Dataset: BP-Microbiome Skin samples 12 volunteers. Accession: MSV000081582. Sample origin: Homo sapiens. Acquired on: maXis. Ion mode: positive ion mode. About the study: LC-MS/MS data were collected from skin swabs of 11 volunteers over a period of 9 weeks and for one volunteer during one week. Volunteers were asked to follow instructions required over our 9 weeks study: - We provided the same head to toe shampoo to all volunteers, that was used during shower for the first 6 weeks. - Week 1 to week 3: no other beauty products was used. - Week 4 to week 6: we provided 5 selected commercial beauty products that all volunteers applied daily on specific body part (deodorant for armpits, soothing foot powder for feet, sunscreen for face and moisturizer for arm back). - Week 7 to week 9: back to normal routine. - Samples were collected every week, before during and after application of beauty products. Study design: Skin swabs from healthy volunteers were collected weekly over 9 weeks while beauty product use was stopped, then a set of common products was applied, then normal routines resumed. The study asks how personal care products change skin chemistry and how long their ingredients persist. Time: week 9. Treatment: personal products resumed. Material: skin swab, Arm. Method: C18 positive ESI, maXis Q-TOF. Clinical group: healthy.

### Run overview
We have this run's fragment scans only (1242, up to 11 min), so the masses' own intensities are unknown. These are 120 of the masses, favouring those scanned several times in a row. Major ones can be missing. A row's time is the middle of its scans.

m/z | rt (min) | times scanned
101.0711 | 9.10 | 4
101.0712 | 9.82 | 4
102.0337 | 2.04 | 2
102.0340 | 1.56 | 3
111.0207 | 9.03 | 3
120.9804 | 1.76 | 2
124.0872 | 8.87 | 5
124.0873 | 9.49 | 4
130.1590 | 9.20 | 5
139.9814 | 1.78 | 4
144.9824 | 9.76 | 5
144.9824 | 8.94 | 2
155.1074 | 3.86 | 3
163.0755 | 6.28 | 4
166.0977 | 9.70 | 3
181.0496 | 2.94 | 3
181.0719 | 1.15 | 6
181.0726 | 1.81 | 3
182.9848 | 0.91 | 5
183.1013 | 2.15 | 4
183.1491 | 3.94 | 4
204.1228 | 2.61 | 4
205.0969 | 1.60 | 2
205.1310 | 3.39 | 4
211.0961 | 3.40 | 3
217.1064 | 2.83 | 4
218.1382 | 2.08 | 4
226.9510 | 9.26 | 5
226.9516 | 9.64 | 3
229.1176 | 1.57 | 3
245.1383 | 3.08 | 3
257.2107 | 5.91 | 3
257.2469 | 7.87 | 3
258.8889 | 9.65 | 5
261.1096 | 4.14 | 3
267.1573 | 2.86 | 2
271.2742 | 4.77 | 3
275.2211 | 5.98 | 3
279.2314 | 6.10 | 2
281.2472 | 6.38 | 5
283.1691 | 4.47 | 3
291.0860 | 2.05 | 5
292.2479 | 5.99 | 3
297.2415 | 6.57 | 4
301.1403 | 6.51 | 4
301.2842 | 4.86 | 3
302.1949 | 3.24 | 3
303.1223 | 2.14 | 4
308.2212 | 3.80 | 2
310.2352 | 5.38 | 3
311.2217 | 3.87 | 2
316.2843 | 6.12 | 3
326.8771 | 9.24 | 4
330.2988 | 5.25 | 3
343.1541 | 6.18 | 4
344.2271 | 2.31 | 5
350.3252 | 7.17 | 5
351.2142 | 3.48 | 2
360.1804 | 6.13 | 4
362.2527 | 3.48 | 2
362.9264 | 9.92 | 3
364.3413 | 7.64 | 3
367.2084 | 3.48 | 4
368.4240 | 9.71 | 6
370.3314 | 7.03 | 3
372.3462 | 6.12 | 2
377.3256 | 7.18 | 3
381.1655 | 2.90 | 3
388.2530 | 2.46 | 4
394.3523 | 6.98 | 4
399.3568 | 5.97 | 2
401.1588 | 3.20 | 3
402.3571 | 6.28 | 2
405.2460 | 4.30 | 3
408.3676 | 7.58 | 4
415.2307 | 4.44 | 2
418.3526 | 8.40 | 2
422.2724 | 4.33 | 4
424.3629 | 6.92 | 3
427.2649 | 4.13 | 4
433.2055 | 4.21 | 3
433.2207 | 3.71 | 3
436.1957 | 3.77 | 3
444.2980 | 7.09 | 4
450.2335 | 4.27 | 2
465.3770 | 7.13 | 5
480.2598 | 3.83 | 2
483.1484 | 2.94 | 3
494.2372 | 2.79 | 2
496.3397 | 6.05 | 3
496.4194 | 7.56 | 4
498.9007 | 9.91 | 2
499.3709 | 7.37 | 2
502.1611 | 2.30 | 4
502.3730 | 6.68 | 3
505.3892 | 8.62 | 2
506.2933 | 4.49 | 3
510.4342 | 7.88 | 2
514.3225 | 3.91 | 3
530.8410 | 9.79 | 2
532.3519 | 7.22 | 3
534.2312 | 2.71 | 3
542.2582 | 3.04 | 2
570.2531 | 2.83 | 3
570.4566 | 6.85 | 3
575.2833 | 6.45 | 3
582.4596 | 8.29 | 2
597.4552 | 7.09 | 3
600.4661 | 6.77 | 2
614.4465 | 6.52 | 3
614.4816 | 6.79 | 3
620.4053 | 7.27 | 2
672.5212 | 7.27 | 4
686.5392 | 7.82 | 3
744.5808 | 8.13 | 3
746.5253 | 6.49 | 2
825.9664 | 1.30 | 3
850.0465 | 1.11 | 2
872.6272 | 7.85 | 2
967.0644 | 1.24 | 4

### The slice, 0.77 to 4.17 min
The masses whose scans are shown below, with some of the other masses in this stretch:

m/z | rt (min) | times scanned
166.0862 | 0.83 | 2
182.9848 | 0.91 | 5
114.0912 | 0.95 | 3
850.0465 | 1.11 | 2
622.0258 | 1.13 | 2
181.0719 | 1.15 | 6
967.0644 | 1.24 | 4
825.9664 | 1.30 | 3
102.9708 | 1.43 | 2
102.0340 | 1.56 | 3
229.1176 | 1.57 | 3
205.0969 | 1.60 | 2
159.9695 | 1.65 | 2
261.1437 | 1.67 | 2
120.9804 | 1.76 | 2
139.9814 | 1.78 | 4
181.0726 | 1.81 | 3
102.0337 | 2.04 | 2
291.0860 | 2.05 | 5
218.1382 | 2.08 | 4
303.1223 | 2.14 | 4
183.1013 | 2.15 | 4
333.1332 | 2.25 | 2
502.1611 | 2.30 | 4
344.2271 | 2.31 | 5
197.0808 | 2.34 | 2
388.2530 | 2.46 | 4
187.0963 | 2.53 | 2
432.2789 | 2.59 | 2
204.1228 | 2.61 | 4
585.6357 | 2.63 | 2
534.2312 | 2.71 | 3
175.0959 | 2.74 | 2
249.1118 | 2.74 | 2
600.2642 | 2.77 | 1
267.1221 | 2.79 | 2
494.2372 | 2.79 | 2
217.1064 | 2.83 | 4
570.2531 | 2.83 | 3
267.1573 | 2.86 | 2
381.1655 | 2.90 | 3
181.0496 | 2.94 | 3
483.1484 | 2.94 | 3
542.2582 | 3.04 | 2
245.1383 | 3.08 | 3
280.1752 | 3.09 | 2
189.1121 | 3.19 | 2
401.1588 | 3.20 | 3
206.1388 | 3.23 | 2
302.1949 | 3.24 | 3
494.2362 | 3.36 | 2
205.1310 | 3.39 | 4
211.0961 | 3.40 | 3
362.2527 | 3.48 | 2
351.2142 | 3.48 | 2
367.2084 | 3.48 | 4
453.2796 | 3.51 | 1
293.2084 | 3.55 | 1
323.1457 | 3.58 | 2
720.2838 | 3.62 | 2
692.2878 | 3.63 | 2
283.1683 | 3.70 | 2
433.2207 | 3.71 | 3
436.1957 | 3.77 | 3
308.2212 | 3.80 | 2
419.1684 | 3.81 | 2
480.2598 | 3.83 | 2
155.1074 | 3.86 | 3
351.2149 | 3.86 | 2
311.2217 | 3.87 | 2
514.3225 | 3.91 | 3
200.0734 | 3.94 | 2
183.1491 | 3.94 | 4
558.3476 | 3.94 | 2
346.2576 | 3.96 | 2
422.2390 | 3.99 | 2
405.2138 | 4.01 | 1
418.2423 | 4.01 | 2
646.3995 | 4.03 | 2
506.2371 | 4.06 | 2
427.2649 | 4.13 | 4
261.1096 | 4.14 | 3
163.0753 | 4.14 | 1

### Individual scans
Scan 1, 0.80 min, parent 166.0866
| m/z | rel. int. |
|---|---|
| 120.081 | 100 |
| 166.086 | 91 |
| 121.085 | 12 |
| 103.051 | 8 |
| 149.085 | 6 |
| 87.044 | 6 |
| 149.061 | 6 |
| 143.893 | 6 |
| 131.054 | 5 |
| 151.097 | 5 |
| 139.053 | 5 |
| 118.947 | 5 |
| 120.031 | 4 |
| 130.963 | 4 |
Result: Likely formula C9H11NO2 ([M+H]+, ion C9H12NO2+). (p = 0.95).
Assigned peaks:
166.086 precursor
149.061 C9H9O2+ (NH3 lost)
120.081 C8H10N+ (CH2O2 lost)
87.044 C4H7O2+ (C5H5N lost)
Possible structures (probability):
18% Cinnamic acid, O=C(O)C=Cc1ccccc1 as [M+NH4]+
10% Phenylalanine, NC(Cc1ccccc1)C(=O)O as [M+H]+
72% none of these

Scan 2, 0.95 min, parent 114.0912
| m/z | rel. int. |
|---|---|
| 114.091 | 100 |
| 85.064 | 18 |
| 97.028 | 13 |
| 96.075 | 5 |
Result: The ion is C6H12NO+. (p = 0.95).
Assigned peaks:
114.091 precursor
85.064 C5H9O+ (CH3N lost)

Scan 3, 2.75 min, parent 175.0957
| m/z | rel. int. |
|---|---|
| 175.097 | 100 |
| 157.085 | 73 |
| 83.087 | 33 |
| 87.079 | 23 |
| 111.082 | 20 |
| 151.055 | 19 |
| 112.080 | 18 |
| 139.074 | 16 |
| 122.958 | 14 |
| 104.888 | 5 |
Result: Likely formula C8H14O4 ([M+H]+, ion C8H15O4+). (p = 0.99).
Assigned peaks:
175.097 precursor
157.085 C8H13O3+ (H2O lost)
139.074 C8H11O2+ (2 H2O lost)
87.079 C5H11O+ (C3H4O3 lost)
Possible structures for C8H14O4 [M+H]+ (probability):
47% Suberic acid, O=C(O)CCCCCCC(=O)O
53% none of these

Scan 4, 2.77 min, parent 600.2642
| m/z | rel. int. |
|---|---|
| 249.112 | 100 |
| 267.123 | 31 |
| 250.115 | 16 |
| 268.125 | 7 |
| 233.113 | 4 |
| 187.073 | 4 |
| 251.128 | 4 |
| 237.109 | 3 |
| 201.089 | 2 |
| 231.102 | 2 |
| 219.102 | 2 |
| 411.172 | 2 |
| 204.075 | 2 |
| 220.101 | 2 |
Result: Tentative: Lyoniresinol 9'-glucoside (C28H38O13, [M+NH4]+), COc1cc(C2c3c(cc(OC)c(O)c3OC)CC(CO)C2COC2OC(CO)C(O)C(O)C2O)cc(OC)c1O, or a close isomer. The spectrum does not separate it from COc1cc(C2c3cc(OC)c(OC4OC(CO)C(O)C(O)C4O)c(OC)c3CC(CO)C2CO)cc(OC)c1O.
Assigned peaks:
267.123 C14H19O5+
251.128 C14H19O4+
249.112 C14H17O4+
231.102 C14H15O3+
219.102 C13H15O3+

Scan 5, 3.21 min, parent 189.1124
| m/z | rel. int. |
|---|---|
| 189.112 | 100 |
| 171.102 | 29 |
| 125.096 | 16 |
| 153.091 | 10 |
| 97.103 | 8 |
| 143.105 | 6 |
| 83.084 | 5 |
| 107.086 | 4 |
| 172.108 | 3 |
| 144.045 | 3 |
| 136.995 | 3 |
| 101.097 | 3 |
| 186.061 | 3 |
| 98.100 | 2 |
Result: Tentative: Azelaic acid (C9H16O4, [M+H]+), C(CCCCCCC(=O)O)C(=O)O, or a close isomer. Shorthand FA 9:1;O2.
Assigned peaks:
189.112 precursor
171.102 C9H15O3+ (H2O lost)
153.091 C9H13O2+ (2 H2O lost)
143.105 C8H15O2+ (CH2O2 lost)
125.096 C8H13O+ (CH2O2 + H2O lost)
107.086 C8H11+
101.097 C6H13O+ (C3H4O3 lost)
83.084 C6H11+

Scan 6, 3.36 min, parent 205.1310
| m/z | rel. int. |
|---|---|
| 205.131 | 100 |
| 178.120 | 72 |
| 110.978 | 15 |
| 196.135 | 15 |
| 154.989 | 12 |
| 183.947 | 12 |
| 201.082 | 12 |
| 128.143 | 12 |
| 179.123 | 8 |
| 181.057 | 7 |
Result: The ion is C10H18N2NaO+. Another ion of the same compound would help confirm this. (p = 0.95).
Assigned peaks:
205.131 precursor
178.120 C9H17NNaO+ (HCN lost)
128.143 C8H18N+ (C2NNaO lost)

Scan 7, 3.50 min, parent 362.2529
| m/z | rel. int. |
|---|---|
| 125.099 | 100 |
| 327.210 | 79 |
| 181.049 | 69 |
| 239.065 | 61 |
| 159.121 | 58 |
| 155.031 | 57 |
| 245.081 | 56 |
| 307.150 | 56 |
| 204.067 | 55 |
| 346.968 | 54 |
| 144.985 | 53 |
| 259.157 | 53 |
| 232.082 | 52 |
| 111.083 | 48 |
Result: Tentative composition C18H36NO6+. A better scan would help confirm this. Much of the strong signal is not assigned to this ion.

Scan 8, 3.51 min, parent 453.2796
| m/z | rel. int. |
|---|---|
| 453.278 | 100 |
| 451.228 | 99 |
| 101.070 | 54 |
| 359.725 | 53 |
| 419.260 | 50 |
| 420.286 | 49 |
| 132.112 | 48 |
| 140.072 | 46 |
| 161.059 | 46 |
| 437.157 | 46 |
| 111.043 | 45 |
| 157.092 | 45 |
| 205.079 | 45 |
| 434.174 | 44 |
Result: Small ions: 132.112 C5H14N3O+, 101.070 C4H9N2O+.

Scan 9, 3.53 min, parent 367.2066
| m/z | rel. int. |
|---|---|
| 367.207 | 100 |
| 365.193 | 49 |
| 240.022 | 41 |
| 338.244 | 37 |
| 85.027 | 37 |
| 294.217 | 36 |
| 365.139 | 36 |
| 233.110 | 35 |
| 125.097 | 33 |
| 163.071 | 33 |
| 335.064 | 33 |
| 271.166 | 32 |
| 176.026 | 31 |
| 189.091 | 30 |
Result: Likely formula C16H26N6O4 ([M+H]+, ion C16H27N6O4+). A better scan would help confirm this. (p = 0.70).
Assigned peaks:
367.207 precursor
189.091 C12H13O2+
163.071 C5H11N2O4+
125.097 C8H13O+
Possible structures for C16H26N6O4 [M+H]+ (probability):
24% CC1CN(c2nc(N)c([N+](=O)[O-])c(N3CC(C)OC(C)C3)n2)CC(C)O1
76% none of these

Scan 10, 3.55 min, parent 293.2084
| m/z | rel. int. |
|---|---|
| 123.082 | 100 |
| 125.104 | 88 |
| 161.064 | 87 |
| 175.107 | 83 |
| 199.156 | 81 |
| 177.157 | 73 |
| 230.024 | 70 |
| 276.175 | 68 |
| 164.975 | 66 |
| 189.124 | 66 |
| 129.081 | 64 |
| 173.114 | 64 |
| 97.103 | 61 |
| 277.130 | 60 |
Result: Small ions: 97.103 C7H13+.

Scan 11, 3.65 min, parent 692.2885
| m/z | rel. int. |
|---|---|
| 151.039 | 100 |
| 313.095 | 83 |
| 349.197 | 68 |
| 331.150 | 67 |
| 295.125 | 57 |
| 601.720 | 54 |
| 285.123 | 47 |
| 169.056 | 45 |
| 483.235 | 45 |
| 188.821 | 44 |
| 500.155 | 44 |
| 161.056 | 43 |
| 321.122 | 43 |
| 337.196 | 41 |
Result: Tentative composition C34H46NO14+. A better scan would help confirm this. (p = 0.79).
Assigned peaks:
500.155 C25H26NO10+
483.235 C28H35O7+
337.196 C26H25+
331.150 C26H19+
151.039 C8H7O3+

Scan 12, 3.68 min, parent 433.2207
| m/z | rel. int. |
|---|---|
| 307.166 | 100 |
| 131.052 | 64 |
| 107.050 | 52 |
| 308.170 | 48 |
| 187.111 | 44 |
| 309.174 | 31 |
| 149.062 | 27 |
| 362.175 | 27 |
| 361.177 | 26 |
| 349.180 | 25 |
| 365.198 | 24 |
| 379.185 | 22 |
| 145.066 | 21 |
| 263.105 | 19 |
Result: Tentative composition C24H33O7+. A better scan would help confirm this.

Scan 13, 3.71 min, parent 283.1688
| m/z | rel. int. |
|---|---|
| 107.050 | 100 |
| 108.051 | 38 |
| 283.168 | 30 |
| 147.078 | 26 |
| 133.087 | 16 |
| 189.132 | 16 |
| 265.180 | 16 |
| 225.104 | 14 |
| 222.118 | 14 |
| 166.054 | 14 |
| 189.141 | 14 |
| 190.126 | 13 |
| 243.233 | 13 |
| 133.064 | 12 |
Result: Tentative composition C19H23O2+. Much of the strong signal is not assigned to this ion.

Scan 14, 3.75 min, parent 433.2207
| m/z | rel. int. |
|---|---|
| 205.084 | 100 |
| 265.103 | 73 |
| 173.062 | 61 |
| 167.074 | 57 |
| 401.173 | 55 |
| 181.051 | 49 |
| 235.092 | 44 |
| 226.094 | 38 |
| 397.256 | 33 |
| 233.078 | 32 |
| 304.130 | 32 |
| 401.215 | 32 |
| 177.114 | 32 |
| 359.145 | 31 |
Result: Tentative composition C24H33O7+. A better scan would help confirm this. Much of the strong signal is not assigned to this ion.

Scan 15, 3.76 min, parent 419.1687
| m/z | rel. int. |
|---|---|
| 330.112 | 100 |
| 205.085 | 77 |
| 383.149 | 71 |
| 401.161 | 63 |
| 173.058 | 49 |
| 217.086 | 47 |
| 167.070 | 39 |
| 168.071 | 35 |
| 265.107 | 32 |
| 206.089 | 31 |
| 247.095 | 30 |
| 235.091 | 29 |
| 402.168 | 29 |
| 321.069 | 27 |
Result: [M+H]+ of C22H26O8; best candidate, uncertain: syringaresinol, COc1cc(C2OCC3C(c4cc(OC)c(O)c(OC)c4)OCC23)cc(OC)c1O. (p = 0.56). Likely class: Furanoid lignans.
Assigned peaks:
401.161 C22H25O7+ (H2O lost)
383.149 C22H23O6+ (2 H2O lost)
265.107 C14H17O5+
247.095 C14H15O4+
217.086 C13H13O3+
205.085 C12H13O3+
167.070 C9H11O3+
Possible structures for C22H26O8 [M+H]+ (probability):
56% syringaresinol, COc1cc(C2OCC3C(c4cc(OC)c(O)c(OC)c4)OCC23)cc(OC)c1O
44% none of these

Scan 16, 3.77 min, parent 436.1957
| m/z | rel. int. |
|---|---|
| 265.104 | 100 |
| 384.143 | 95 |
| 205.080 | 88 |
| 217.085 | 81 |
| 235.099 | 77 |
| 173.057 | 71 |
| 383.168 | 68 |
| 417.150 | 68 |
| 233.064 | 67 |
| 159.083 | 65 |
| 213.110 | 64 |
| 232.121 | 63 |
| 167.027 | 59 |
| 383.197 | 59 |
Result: Appears at about the same time as scan 15, and the two masses fit one molecule, C22H26O8, as [M+H]+ there and [M+NH4]+ here. The ion is then C22H30NO8+.

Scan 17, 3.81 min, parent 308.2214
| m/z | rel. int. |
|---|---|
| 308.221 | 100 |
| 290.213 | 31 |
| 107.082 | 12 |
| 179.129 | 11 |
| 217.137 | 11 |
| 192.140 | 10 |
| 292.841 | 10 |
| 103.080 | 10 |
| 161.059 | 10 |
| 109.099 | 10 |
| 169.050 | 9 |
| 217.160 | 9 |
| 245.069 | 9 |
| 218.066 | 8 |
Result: Tentative composition C18H30NO3+.

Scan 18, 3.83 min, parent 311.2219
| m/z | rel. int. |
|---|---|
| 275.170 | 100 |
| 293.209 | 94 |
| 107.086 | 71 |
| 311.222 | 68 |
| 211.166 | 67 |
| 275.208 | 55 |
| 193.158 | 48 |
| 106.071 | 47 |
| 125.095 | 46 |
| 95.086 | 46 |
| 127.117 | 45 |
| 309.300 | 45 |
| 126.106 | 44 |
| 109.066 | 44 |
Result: The ion is C18H31O4+. A better scan would help confirm this. Much of the strong signal is not assigned to this ion.

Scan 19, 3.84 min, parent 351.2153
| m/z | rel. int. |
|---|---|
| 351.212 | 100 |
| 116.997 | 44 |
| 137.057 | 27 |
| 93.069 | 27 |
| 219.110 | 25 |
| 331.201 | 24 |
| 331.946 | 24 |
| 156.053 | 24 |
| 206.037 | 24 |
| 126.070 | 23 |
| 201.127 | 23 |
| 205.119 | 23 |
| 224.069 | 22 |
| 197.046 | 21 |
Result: No confident match or formula.

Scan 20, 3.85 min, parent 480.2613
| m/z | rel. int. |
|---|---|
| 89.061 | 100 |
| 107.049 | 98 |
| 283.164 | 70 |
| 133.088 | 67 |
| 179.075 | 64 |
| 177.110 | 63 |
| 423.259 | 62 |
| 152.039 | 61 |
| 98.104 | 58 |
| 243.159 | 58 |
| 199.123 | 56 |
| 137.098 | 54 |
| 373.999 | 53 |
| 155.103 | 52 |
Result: Tentative composition C25H38NO8+. This spectrum alone may not be enough to confirm it.

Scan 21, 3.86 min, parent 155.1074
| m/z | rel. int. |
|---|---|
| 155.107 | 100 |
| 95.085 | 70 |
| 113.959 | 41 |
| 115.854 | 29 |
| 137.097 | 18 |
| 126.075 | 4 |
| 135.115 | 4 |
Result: Tentative composition C9H15O2+. (p = 0.78).
Assigned peaks:
155.107 precursor
137.097 C9H13O+ (H2O lost)
95.085 C7H11+ (C2H4O2 lost)
Possible structures for C9H14O2 [M+H]+ (probability):
8% (2-methylidenecyclohexyl) acetate, C=C1CCCCC1OC(C)=O
4% methyl 2,2-dimethyl-3-methylidenecyclobutane-1-carboxylate, C=C1CC(C(=O)OC)C1(C)C
88% none of these

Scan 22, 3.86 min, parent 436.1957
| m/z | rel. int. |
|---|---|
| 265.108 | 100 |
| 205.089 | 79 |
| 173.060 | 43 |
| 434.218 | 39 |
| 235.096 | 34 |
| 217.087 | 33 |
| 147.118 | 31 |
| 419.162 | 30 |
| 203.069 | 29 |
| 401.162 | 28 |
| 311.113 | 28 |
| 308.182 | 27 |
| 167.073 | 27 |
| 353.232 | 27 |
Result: Elutes with scan 15, and together they fit one molecule, C22H26O8, as [M+H]+ there and [M+NH4]+ here. The ion is then C22H30NO8+.
Assigned peaks:
401.162 C22H25O7+ (H2O + NH3 lost)
311.113 C15H19O7+
265.108 C14H17O5+
235.096 C13H15O4+
217.087 C13H13O3+
203.069 C12H11O3+
173.060 C11H9O2+
147.118 C11H15+

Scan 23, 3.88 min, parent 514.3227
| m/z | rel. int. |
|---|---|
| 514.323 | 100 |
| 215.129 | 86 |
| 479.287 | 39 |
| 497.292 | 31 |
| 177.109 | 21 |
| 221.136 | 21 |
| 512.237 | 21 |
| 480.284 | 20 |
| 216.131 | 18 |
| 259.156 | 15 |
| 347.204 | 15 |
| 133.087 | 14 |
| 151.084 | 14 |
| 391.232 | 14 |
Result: The ion is C23H48NO11+. A better scan would help confirm this.

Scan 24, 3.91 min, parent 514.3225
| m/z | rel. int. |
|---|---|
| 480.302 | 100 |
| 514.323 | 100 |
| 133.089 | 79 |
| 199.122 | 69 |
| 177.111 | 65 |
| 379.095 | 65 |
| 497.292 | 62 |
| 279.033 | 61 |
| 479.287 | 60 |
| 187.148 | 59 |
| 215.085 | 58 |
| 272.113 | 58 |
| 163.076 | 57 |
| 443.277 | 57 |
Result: The ion is C23H48NO11+. A better scan would help confirm this.

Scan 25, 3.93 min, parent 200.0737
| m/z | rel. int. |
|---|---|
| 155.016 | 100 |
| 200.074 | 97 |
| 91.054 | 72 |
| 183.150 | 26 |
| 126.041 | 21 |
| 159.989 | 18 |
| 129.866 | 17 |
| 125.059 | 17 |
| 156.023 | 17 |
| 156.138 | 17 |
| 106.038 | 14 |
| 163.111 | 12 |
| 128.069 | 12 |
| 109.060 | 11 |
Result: Likely formula C9H13NO2S ([M+H]+, ion C9H14NO2S+). (p = 0.86).
Assigned peaks:
200.074 precursor
155.016 C7H7O2S+ (C2H7N lost)
128.069 C6H10NO2+ (C3H4S lost)
125.059 C7H9O2+ (C2H5NS lost)
91.054 C7H7+
Possible structures for C9H13NO2S [M+H]+ (probability):
23% Ethyl tosylamide, CCNS(=O)(=O)c1ccc(C)cc1
16% N-Ethyl-o-toluenesulfonamide, CCNS(=O)(=O)c1ccccc1C
61% none of these

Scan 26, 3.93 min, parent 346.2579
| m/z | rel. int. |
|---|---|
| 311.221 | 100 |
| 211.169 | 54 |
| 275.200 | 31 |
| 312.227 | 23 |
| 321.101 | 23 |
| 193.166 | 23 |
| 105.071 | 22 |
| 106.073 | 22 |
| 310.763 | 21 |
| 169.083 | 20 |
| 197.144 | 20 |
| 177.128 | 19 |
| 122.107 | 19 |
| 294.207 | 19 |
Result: Tentative composition C18H36NO5+. A better scan would help confirm this. Much of the strong signal is not assigned to this ion.

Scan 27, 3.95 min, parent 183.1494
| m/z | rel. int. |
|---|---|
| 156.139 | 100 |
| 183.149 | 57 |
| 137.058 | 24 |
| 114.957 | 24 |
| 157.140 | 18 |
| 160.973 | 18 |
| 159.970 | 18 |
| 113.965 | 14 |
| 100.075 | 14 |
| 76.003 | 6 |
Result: Tentative composition C10H19N2O+. A better scan would help confirm this.

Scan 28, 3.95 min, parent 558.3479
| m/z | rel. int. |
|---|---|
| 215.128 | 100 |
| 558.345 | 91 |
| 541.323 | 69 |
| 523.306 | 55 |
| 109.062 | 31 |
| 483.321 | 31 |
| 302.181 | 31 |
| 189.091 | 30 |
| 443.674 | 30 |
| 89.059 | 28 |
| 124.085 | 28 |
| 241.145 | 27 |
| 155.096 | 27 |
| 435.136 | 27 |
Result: The ion is C25H52NO12+. A better scan would help confirm this.

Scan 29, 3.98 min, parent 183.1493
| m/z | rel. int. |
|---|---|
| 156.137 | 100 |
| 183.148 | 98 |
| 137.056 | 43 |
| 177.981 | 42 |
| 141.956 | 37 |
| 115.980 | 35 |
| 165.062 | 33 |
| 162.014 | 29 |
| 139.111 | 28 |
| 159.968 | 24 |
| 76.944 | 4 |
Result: Tentative composition C10H19N2O+. A better scan would help confirm this.

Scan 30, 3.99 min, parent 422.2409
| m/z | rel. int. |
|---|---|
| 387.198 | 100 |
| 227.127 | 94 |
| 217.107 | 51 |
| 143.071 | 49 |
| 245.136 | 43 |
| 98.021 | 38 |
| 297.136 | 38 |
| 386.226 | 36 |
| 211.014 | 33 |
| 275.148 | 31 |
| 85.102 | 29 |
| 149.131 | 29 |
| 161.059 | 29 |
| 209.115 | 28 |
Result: Small ions: 85.102 C6H13+.

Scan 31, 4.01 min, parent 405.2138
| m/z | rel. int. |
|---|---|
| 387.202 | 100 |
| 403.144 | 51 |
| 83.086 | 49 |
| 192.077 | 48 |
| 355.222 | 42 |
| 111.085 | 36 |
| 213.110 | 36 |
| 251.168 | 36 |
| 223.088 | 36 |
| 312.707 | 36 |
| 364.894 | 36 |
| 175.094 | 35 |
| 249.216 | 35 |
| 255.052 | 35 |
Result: Neutral losses: H2O to 387.202. Small ions: 83.086 C6H11+.

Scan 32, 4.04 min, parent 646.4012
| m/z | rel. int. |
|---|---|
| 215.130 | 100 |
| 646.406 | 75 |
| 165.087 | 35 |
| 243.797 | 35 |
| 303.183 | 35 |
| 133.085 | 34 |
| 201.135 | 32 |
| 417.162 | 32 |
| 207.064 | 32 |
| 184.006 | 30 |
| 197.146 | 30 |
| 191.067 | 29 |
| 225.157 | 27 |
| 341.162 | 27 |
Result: Not annotated.

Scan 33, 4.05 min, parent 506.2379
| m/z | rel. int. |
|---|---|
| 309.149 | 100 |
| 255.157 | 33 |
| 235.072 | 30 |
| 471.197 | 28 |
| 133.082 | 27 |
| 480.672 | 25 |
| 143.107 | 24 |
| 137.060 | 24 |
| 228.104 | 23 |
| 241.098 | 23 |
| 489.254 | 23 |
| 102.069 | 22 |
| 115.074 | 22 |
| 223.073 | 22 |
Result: Neutral losses: H2O + NH3 to 471.197.

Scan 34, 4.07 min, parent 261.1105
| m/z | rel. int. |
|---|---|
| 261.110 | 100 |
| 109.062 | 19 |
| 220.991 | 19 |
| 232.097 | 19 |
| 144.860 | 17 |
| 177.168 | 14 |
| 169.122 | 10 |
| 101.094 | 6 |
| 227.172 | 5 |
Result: Tentative composition C13H18NaO4+. Another ion of the same compound would help confirm this.

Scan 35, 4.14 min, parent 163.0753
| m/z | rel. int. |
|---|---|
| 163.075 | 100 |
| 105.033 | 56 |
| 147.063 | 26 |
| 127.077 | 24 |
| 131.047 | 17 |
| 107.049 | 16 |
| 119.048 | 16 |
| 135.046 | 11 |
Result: Likely formula C10H10O2 ([M+H]+, ion C10H11O2+). (p = 0.97).
Assigned peaks:
163.075 precursor
119.048 C8H7O+ (C2H4O lost)
107.049 C7H7O+ (C3H4O lost)
105.033 C7H5O+ (C3H6O lost)
Possible structures for C10H10O2 [M+H]+ (probability):
25% Benzoylacetone, CC(=O)CC(=O)c1ccccc1
11% Allyl benzoate, C=CCOC(=O)c1ccccc1
3% 2-methoxy-4-[(E)-prop-1-enyl]cyclohexa-1,3-dien-5-yn-1-ol, CC=Cc1c#cc(O)c(OC)c1 (in silico)
61% none of these

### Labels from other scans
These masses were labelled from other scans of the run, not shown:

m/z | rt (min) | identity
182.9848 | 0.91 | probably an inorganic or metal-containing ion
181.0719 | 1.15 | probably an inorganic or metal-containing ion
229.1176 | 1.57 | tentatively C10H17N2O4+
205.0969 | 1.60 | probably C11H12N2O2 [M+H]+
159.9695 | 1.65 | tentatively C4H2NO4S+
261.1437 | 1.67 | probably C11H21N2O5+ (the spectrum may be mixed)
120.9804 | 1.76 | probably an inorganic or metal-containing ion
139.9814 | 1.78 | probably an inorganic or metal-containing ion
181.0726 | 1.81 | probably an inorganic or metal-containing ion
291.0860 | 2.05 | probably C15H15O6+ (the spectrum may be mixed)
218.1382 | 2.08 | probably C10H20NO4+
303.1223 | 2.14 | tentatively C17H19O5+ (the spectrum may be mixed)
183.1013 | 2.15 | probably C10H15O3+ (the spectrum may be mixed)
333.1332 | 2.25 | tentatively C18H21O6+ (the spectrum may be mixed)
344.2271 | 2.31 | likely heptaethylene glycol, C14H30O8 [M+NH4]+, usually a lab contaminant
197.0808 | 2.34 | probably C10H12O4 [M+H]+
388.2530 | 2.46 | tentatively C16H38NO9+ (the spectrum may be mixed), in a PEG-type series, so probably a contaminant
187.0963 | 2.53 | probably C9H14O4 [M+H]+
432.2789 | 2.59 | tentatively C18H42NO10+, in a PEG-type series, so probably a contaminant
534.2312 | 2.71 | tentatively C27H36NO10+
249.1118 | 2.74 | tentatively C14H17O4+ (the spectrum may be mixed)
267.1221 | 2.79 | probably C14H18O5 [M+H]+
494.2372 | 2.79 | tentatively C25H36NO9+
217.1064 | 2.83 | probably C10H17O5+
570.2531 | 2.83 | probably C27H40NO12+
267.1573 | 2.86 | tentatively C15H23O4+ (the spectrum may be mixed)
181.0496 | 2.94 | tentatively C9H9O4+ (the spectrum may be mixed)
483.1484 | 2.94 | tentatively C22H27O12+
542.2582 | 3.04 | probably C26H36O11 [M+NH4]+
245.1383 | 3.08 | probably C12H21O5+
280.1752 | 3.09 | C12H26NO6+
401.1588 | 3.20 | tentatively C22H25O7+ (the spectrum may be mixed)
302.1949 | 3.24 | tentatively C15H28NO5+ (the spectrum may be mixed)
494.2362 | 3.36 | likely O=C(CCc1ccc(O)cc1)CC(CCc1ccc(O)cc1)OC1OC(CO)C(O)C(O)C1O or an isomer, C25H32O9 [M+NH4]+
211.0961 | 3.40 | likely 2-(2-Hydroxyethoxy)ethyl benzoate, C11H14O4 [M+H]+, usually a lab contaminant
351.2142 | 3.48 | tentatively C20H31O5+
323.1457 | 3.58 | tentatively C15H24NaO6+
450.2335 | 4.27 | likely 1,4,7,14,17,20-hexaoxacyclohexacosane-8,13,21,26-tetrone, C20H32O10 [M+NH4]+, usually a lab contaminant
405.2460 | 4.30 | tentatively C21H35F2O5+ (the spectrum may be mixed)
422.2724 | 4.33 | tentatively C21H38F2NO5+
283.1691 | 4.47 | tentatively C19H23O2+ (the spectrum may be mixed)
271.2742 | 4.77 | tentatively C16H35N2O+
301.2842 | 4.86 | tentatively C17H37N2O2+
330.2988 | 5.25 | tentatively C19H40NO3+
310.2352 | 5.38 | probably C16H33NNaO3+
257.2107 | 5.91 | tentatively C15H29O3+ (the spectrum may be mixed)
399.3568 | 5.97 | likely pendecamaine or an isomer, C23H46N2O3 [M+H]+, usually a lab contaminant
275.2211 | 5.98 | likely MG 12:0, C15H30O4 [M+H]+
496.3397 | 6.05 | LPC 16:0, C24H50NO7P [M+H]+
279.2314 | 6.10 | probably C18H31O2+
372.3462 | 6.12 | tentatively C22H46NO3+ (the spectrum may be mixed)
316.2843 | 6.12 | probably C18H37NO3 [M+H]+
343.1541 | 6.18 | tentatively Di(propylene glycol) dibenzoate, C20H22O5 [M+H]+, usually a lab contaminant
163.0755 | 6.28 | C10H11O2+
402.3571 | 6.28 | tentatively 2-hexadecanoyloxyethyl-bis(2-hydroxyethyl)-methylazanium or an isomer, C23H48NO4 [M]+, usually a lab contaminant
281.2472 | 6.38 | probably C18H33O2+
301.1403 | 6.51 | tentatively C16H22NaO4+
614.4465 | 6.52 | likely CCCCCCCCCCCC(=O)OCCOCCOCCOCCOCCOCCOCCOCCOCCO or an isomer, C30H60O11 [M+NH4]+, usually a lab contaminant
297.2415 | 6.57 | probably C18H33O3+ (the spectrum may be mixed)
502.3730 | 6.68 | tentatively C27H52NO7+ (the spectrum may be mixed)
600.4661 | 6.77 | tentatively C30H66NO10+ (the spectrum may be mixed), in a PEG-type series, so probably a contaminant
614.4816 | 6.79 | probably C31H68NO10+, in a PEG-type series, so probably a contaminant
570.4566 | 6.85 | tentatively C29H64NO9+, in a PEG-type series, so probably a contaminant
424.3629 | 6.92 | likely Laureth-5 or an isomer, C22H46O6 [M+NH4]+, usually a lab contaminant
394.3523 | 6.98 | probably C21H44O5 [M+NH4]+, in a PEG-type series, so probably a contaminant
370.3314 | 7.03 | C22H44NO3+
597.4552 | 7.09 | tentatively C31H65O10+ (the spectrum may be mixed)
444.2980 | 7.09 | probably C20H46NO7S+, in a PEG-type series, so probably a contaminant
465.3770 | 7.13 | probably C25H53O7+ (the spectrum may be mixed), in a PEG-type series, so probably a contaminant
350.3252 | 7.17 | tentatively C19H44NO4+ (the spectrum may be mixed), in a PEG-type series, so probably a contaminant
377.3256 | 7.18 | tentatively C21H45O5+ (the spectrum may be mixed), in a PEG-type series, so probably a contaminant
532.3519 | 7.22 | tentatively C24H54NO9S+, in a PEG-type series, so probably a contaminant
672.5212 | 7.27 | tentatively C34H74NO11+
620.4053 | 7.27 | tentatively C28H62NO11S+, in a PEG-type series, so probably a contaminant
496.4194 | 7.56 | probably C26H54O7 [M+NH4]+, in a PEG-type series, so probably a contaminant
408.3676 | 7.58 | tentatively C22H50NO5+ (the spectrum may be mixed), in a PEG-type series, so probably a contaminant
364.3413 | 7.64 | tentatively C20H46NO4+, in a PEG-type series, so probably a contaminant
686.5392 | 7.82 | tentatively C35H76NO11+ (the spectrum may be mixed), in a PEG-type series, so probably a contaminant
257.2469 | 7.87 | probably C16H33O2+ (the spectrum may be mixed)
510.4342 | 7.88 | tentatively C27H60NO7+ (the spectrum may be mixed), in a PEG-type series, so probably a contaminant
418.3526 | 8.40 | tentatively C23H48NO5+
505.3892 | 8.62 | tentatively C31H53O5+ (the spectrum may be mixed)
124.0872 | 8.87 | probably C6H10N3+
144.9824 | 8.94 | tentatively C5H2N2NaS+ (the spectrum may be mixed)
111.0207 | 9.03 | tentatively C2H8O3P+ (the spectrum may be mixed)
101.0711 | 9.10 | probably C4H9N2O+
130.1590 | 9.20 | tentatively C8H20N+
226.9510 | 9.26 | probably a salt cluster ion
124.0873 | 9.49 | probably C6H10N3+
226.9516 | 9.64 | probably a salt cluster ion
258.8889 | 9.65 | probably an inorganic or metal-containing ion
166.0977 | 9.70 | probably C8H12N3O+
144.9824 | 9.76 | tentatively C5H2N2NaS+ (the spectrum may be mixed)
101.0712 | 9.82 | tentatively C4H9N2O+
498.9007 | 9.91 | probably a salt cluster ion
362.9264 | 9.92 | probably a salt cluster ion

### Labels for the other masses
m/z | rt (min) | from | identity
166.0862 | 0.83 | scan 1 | probably C9H11NO2 [M+H]+
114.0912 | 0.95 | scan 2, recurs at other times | C6H12NO+ (perhaps background, or a peak's tail)
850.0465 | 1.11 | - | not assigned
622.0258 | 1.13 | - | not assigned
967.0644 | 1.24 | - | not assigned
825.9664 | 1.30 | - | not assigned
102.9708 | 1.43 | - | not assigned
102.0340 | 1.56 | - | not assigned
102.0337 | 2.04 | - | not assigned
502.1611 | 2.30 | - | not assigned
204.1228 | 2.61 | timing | probably [M+NH4]+ of the molecule that gives 187.0963 (C9H14O4)
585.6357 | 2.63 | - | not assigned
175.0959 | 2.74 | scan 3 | probably C8H14O4 [M+H]+
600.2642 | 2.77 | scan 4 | tentatively Lyoniresinol 9'-glucoside or an isomer, C28H38O13 [M+NH4]+
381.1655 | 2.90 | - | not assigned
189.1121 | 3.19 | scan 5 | tentatively Azelaic acid or an isomer, C9H16O4 [M+H]+
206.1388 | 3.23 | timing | probably [M+NH4]+ of the molecule that gives 189.1121 (tentatively Azelaic acid or an isomer)
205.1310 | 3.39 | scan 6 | probably C10H18N2NaO+
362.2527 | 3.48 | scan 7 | tentatively C18H36NO6+ (the spectrum may be mixed)
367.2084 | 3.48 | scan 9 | probably C16H26N6O4 [M+H]+
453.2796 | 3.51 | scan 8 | not assigned
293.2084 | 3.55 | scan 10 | not assigned
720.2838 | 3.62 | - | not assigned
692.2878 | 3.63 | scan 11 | tentatively C34H46NO14+
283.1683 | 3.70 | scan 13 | tentatively C19H23O2+ (the spectrum may be mixed)
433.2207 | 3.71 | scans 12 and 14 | tentatively C24H33O7+
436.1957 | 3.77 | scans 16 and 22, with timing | probably [M+NH4]+ of the molecule that gives 419.1684 (tentatively syringaresinol)
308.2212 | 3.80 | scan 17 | tentatively C18H30NO3+
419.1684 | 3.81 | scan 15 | tentatively syringaresinol, C22H26O8 [M+H]+
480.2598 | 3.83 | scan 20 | tentatively C25H38NO8+
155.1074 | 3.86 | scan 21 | tentatively C9H15O2+
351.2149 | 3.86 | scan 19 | not assigned
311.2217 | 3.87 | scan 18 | probably C18H31O4+ (the spectrum may be mixed)
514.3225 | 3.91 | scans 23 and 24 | probably C23H48NO11+, in a PEG-type series, so probably a contaminant
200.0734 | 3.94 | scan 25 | probably C9H13NO2S [M+H]+
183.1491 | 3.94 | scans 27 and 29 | tentatively C10H19N2O+
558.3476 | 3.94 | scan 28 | probably C25H52NO12+, in a PEG-type series, so probably a contaminant
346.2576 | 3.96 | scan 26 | tentatively C18H36NO5+ (the spectrum may be mixed)
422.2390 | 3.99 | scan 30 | not assigned
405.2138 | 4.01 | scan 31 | not assigned
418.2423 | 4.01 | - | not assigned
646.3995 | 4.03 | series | probably a PEG-type polymer or detergent, one of a series 44.026 Da apart in neutral mass
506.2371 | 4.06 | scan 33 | not assigned
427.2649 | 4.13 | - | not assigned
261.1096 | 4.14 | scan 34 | tentatively C13H18NaO4+
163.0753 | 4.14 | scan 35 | probably C10H10O2 [M+H]+
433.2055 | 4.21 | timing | probably [M+H]+ of the molecule that gives 450.2335 (C20H32O10), usually a lab contaminant
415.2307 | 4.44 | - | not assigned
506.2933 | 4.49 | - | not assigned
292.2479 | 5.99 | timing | probably [M+NH4]+ of the molecule that gives 275.2211 (likely MG 12:0)
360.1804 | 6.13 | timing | probably [M+NH4]+ of the molecule that gives 343.1541 (tentatively Di(propylene glycol) dibenzoate), usually a lab contaminant
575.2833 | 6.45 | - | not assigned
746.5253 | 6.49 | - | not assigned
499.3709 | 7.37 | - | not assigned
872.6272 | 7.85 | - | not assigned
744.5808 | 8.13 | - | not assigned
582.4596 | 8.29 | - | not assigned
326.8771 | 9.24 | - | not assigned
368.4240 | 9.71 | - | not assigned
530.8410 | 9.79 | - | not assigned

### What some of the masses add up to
- At 2.53 min, 2 masses probably come from one molecule, C9H14O4: 187.0963 [M+H]+ and 204.1228 [M+NH4]+.
- At 3.19 min, 2 masses probably come from one molecule, tentatively Azelaic acid or an isomer (C9H16O4): 189.1121 [M+H]+ and 206.1388 [M+NH4]+.
- At 3.81 min, 2 masses probably come from one molecule, tentatively syringaresinol (C22H26O8): 419.1684 [M+H]+ and 436.1957 [M+NH4]+.
- At 4.27 min, 2 masses probably come from one molecule, likely 1,4,7,14,17,20-hexaoxacyclohexacosane-8,13,21,26-tetrone (C20H32O10), usually a lab contaminant: 450.2335 [M+NH4]+ and 433.2055 [M+H]+.
- At 5.98 min, 2 masses probably come from one molecule, likely MG 12:0 (C15H30O4): 275.2211 [M+H]+ and 292.2479 [M+NH4]+.
- At 6.18 min, 2 masses probably come from one molecule, tentatively Di(propylene glycol) dibenzoate (C20H22O5), usually a lab contaminant: 343.1541 [M+H]+ and 360.1804 [M+NH4]+.